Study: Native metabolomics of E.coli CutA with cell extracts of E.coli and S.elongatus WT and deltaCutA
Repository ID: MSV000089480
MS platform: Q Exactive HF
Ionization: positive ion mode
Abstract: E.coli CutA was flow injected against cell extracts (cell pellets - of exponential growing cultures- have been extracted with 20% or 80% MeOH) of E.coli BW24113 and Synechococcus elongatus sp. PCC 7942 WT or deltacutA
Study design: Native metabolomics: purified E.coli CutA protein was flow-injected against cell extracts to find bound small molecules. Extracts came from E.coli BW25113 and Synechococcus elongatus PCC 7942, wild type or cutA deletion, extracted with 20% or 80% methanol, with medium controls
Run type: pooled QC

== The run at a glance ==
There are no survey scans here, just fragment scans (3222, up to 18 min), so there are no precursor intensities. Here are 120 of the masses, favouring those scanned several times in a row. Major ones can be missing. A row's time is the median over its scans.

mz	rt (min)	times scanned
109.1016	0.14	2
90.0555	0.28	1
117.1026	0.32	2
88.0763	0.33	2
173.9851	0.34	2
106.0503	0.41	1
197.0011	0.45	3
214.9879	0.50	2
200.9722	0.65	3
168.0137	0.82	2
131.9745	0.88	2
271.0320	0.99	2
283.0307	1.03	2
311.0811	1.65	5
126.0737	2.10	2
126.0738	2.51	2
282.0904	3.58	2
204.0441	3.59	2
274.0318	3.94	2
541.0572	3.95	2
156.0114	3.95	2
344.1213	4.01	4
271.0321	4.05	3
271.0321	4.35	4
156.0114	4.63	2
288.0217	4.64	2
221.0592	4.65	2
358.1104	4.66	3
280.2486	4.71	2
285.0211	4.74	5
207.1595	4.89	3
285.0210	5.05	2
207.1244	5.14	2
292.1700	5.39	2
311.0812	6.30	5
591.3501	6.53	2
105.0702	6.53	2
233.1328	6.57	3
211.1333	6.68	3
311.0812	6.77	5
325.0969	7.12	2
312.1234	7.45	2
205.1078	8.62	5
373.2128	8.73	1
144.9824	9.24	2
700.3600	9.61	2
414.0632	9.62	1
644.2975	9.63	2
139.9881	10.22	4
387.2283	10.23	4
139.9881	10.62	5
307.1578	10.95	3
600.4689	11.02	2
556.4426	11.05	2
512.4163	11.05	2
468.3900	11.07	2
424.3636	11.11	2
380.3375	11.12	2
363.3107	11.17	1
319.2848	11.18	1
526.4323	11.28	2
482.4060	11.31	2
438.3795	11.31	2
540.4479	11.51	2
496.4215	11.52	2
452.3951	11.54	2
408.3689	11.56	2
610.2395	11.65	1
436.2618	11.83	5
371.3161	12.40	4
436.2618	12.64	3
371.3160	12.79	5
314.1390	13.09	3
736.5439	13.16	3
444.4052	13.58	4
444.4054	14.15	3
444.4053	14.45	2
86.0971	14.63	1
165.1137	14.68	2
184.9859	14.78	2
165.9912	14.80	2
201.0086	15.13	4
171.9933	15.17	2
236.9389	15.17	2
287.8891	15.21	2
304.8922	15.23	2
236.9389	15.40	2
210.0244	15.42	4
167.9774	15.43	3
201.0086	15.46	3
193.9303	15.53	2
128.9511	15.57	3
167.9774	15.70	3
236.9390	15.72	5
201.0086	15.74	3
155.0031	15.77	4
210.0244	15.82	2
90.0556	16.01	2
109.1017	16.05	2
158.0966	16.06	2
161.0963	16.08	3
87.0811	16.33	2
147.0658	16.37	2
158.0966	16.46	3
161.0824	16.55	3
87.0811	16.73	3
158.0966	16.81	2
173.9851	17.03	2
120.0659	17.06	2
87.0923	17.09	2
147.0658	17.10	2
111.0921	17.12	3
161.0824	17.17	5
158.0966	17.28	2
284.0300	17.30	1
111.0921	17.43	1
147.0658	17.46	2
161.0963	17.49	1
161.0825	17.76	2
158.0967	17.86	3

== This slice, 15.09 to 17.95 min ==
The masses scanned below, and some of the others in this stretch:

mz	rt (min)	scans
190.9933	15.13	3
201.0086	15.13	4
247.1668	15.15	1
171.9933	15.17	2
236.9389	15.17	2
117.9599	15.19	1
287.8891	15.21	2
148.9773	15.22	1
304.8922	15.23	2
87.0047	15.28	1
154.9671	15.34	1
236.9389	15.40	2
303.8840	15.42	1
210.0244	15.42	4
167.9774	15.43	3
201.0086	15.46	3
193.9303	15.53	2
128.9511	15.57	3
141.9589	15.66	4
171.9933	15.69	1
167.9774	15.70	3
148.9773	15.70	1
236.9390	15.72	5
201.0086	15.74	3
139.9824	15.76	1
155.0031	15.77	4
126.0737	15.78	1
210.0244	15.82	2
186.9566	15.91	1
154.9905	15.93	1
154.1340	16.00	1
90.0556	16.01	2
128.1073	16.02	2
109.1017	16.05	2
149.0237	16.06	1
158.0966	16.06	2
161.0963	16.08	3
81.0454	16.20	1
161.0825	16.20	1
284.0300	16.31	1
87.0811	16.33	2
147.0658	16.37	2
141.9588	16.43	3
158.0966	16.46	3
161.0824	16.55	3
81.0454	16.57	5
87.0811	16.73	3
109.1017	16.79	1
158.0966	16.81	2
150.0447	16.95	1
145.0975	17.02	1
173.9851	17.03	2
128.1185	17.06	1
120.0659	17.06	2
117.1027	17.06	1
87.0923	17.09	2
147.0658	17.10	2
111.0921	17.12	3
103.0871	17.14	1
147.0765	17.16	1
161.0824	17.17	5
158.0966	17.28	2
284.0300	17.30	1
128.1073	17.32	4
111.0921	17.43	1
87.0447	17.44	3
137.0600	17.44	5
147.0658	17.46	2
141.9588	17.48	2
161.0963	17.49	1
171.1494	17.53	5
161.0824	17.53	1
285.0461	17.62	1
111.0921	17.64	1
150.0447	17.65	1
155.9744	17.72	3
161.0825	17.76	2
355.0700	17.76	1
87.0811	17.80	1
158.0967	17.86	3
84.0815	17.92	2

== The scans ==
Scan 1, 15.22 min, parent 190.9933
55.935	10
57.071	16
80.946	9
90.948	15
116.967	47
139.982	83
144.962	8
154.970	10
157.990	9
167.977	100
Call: Reads as inorganic or metal-containing ion. (p = 0.80)

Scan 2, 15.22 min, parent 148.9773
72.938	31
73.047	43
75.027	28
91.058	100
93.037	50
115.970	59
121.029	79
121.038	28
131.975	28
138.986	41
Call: Unknown.

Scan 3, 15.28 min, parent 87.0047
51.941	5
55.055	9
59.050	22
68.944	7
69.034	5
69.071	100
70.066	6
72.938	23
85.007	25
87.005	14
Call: No annotation.

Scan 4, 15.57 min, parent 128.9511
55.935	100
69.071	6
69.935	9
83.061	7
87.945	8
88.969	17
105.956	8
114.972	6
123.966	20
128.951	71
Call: Reads as inorganic or metal-containing ion. (p = 0.80)

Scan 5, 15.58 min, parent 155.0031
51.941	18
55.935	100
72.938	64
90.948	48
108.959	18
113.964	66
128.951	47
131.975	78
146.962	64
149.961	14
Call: Reads as inorganic or metal-containing ion. (p = 0.80)

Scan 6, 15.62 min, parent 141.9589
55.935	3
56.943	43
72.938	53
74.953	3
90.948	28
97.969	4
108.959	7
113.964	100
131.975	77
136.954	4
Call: Reads as inorganic or metal-containing ion. (p = 0.80)

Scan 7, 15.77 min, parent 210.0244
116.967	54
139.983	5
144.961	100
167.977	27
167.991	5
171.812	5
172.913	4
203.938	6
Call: Reads as inorganic or metal-containing ion. (p = 0.80)

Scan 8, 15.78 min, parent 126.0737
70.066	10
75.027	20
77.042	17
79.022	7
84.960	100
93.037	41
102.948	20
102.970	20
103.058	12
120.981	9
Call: Unknown.

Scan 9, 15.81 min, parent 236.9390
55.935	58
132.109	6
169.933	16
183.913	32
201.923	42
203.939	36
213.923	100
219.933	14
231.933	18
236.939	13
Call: Reads as inorganic or metal-containing ion. (p = 0.80)

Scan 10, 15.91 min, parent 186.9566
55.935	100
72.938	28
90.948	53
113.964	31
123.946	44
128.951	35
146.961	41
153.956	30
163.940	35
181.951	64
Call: Reads as inorganic or metal-containing ion. (p = 0.80)

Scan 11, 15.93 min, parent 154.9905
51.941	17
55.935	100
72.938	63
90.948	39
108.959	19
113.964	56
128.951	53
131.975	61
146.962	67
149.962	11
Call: Reads as inorganic or metal-containing ion. (p = 0.80)

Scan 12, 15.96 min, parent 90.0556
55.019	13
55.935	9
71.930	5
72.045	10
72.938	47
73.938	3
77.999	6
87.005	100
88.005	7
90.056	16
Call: Losses from the precursor: H2O + NH3 to 55.019.

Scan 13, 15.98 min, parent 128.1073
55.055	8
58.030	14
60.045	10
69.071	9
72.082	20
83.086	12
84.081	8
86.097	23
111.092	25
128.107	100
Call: Composition C7H14NO+; not identified further. (p = 0.97).
Assigned peaks: 55.055 C4H7+; 58.030 C2H4NO+; 60.045 C2H6NO+; 69.071 C5H9+; 72.082 C4H10N+; 83.086 C6H11+; 84.081 C5H10N+; 86.097 C5H12N+; 128.107 precursor

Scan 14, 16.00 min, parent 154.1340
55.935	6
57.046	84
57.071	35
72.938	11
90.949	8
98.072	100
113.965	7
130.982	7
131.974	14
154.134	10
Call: Likely formula C8H15N3 ([M+H]+, ion C8H16N3+). (p = 0.86).
Assigned peaks: 57.046 C2H5N2+; 57.071 C4H9+; 98.072 C4H8N3+; 154.134 precursor

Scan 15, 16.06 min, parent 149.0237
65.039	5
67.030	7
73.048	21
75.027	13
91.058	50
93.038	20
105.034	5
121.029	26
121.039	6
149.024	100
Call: Composition C8H5O3+; not identified further.

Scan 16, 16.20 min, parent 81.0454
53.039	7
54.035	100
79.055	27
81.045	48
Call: Losses from the precursor: HCN to 54.035.

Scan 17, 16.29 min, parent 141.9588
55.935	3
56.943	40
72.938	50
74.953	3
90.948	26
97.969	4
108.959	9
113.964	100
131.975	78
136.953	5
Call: Reads as inorganic or metal-containing ion. (p = 0.80)

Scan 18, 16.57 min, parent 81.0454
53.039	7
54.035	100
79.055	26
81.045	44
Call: Losses from the precursor: HCN to 54.035.

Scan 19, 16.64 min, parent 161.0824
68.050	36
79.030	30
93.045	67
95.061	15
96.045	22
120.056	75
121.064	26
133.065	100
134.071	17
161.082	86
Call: Composition C8H9N4+; not identified further. (p = 1.00).
Assigned peaks: 68.050 C4H6N+; 79.030 C4H3N2+; 93.045 C5H5N2+; 95.061 C5H7N2+; 120.056 C6H6N3+; 121.064 C6H7N3+•; 161.082 precursor

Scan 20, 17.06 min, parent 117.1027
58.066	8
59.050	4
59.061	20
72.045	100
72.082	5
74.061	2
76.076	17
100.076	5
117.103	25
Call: Composition C5H13N2O+; not identified further. (p = 0.99).
Assigned peaks: 58.066 C3H8N+; 59.061 C2H7N2+; 72.045 C3H6NO+; 72.082 C4H10N+; 76.076 C3H10NO+; 100.076 C5H10NO+; 117.103 precursor

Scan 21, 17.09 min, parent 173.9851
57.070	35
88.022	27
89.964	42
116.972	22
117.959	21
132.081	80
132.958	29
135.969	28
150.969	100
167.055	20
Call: Reads as inorganic or metal-containing ion. (p = 0.80)

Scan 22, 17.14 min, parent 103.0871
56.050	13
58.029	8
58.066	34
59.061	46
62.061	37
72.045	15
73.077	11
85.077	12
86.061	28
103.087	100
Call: Composition C4H11N2O+; not identified further. (p = 0.96).
Assigned peaks: 56.050 C3H6N+; 58.029 C2H4NO+; 58.066 C3H8N+; 59.061 C2H7N2+; 62.061 C2H8NO+; 72.045 C3H6NO+; 73.077 C3H9N2+; 85.077 C4H9N2+; 86.061 C4H8NO+; 103.087 precursor

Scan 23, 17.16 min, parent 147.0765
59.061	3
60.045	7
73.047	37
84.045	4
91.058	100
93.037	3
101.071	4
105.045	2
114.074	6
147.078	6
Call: Likely formula C5H10N2O3 ([M+H]+, ion C5H11N2O3+). Some main peaks are unassigned, so the spectrum may be mixed.

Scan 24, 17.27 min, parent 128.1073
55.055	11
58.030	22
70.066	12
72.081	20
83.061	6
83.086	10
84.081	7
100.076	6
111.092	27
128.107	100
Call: Composition C7H14NO+; not identified further. (p = 0.99).
Assigned peaks: 55.055 C4H7+; 58.030 C2H4NO+; 70.066 C4H8N+; 72.081 C4H10N+; 83.086 C6H11+; 84.081 C5H10N+; 100.076 C5H10NO+; 128.107 precursor

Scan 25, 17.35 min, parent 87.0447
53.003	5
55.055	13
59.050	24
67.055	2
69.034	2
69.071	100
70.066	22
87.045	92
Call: Losses from the precursor: CO to 59.050.

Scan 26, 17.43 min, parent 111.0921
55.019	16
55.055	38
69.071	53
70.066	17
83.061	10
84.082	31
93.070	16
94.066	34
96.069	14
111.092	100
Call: Composition C6H11N2+; not identified further. (p = 1.00).
Assigned peaks: 55.055 C4H7+; 69.071 C5H9+; 70.066 C4H8N+; 83.061 C4H7N2+; 84.082 C5H10N+; 94.066 C6H8N+; 111.092 precursor

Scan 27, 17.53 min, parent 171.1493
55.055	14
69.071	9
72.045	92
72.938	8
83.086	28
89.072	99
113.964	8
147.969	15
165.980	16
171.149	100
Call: Tentatively 3-Cyclohexyl-1,1-dimethylurea, CN(C)C(=O)NC1CCCCC1 (C9H18N2O, [M+H]+). (p = 0.53).
Possible structures for C9H18N2O [M+H]+ (probability): 3-Cyclohexyl-1,1-dimethylurea, CN(C)C(=O)NC1CCCCC1, p=0.53; not listed, p=0.47
Assigned peaks: 55.055 C4H7+; 69.071 C5H9+; 72.045 C3H6NO+; 83.086 C6H11+; 89.072 C3H9N2O+; 171.149 precursor

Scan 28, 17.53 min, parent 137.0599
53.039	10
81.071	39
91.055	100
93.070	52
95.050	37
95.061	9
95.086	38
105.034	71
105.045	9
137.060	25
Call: Level 3: C8H8O2 | [M+H]+ | Methyl benzoate or isomer | COC(=O)c1ccccc1. Belongs to Benzene and substituted derivatives.
Assigned peaks: 91.055 C7H7+; 93.070 C7H9+; 95.050 C6H7O+; 105.034 C7H5O+; 137.060 precursor

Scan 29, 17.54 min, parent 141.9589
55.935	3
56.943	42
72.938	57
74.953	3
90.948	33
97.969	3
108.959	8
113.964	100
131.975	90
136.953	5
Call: Reads as inorganic or metal-containing ion. (p = 0.80)

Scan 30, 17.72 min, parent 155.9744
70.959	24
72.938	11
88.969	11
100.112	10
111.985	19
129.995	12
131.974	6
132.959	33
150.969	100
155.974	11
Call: Reads as inorganic or metal-containing ion. (p = 0.80)

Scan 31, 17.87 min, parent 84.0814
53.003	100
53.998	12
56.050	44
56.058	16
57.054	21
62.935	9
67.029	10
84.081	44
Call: Losses from the precursor: C2H4 to 56.050.

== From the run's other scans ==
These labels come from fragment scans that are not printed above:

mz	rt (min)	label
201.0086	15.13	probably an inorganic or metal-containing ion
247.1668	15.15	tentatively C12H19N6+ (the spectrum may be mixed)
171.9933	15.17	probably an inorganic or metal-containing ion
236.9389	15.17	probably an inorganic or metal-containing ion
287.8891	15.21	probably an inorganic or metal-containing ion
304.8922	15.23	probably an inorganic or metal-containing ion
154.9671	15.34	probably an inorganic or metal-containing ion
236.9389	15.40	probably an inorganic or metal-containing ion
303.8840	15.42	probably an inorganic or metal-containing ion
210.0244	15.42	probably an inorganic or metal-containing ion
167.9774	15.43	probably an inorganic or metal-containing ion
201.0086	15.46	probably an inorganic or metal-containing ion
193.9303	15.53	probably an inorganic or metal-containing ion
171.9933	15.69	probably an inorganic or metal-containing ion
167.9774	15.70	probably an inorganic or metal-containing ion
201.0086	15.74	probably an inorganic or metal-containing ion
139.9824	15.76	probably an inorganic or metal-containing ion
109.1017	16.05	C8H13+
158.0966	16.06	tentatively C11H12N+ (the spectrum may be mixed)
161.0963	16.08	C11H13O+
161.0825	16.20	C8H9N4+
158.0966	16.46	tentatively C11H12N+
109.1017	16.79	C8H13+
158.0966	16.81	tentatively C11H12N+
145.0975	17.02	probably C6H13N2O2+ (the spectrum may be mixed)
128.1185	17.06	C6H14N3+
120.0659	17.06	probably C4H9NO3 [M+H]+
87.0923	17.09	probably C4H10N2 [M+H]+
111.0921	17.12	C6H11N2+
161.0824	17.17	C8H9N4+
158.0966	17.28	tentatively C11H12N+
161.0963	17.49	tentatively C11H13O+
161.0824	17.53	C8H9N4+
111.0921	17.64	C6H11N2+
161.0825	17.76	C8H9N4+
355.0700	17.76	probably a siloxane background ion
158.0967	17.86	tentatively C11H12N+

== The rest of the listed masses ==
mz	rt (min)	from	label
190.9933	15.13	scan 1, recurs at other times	probably an inorganic or metal-containing ion (perhaps background, or a peak's tail)
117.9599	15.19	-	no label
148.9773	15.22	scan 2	no label
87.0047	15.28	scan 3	no label
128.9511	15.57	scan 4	probably an inorganic or metal-containing ion
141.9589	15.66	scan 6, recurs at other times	probably an inorganic or metal-containing ion (perhaps background, or a peak's tail)
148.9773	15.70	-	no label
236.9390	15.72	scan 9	probably an inorganic or metal-containing ion
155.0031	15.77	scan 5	probably an inorganic or metal-containing ion
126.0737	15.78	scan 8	no label
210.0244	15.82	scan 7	probably an inorganic or metal-containing ion
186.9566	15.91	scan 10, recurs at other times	probably an inorganic or metal-containing ion (perhaps background, or a peak's tail)
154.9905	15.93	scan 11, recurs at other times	probably an inorganic or metal-containing ion (perhaps background, or a peak's tail)
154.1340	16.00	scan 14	probably C8H15N3 [M+H]+
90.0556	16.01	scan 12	no label
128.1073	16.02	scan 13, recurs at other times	C7H14NO+ (perhaps background, or a peak's tail)
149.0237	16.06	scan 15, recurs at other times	probably C8H5O3+ (perhaps background, or a peak's tail)
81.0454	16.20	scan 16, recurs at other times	no label (perhaps background, or a peak's tail)
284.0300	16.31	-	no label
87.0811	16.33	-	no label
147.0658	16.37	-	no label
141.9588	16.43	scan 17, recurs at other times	probably an inorganic or metal-containing ion (perhaps background, or a peak's tail)
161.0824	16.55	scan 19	C8H9N4+
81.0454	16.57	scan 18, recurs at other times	no label (perhaps background, or a peak's tail)
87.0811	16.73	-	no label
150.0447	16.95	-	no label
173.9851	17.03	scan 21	probably an inorganic or metal-containing ion
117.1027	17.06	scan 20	C5H13N2O+
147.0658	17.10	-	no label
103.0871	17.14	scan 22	C4H11N2O+
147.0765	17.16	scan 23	probably C5H10N2O3 [M+H]+ (the spectrum may be mixed)
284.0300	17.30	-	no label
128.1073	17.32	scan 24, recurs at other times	C7H14NO+ (perhaps background, or a peak's tail)
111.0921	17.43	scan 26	C6H11N2+
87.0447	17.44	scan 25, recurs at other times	no label (perhaps background, or a peak's tail)
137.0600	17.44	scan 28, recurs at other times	tentatively Methyl benzoate or an isomer, C8H8O2 [M+H]+ (perhaps background, or a peak's tail)
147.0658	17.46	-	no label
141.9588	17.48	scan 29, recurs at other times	probably an inorganic or metal-containing ion (perhaps background, or a peak's tail)
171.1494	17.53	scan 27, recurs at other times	tentatively 3-Cyclohexyl-1,1-dimethylurea, C9H18N2O [M+H]+ (perhaps background, or a peak's tail)
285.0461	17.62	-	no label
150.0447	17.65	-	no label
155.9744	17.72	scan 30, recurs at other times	probably an inorganic or metal-containing ion (perhaps background, or a peak's tail)
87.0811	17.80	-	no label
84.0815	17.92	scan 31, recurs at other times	no label (perhaps background, or a peak's tail)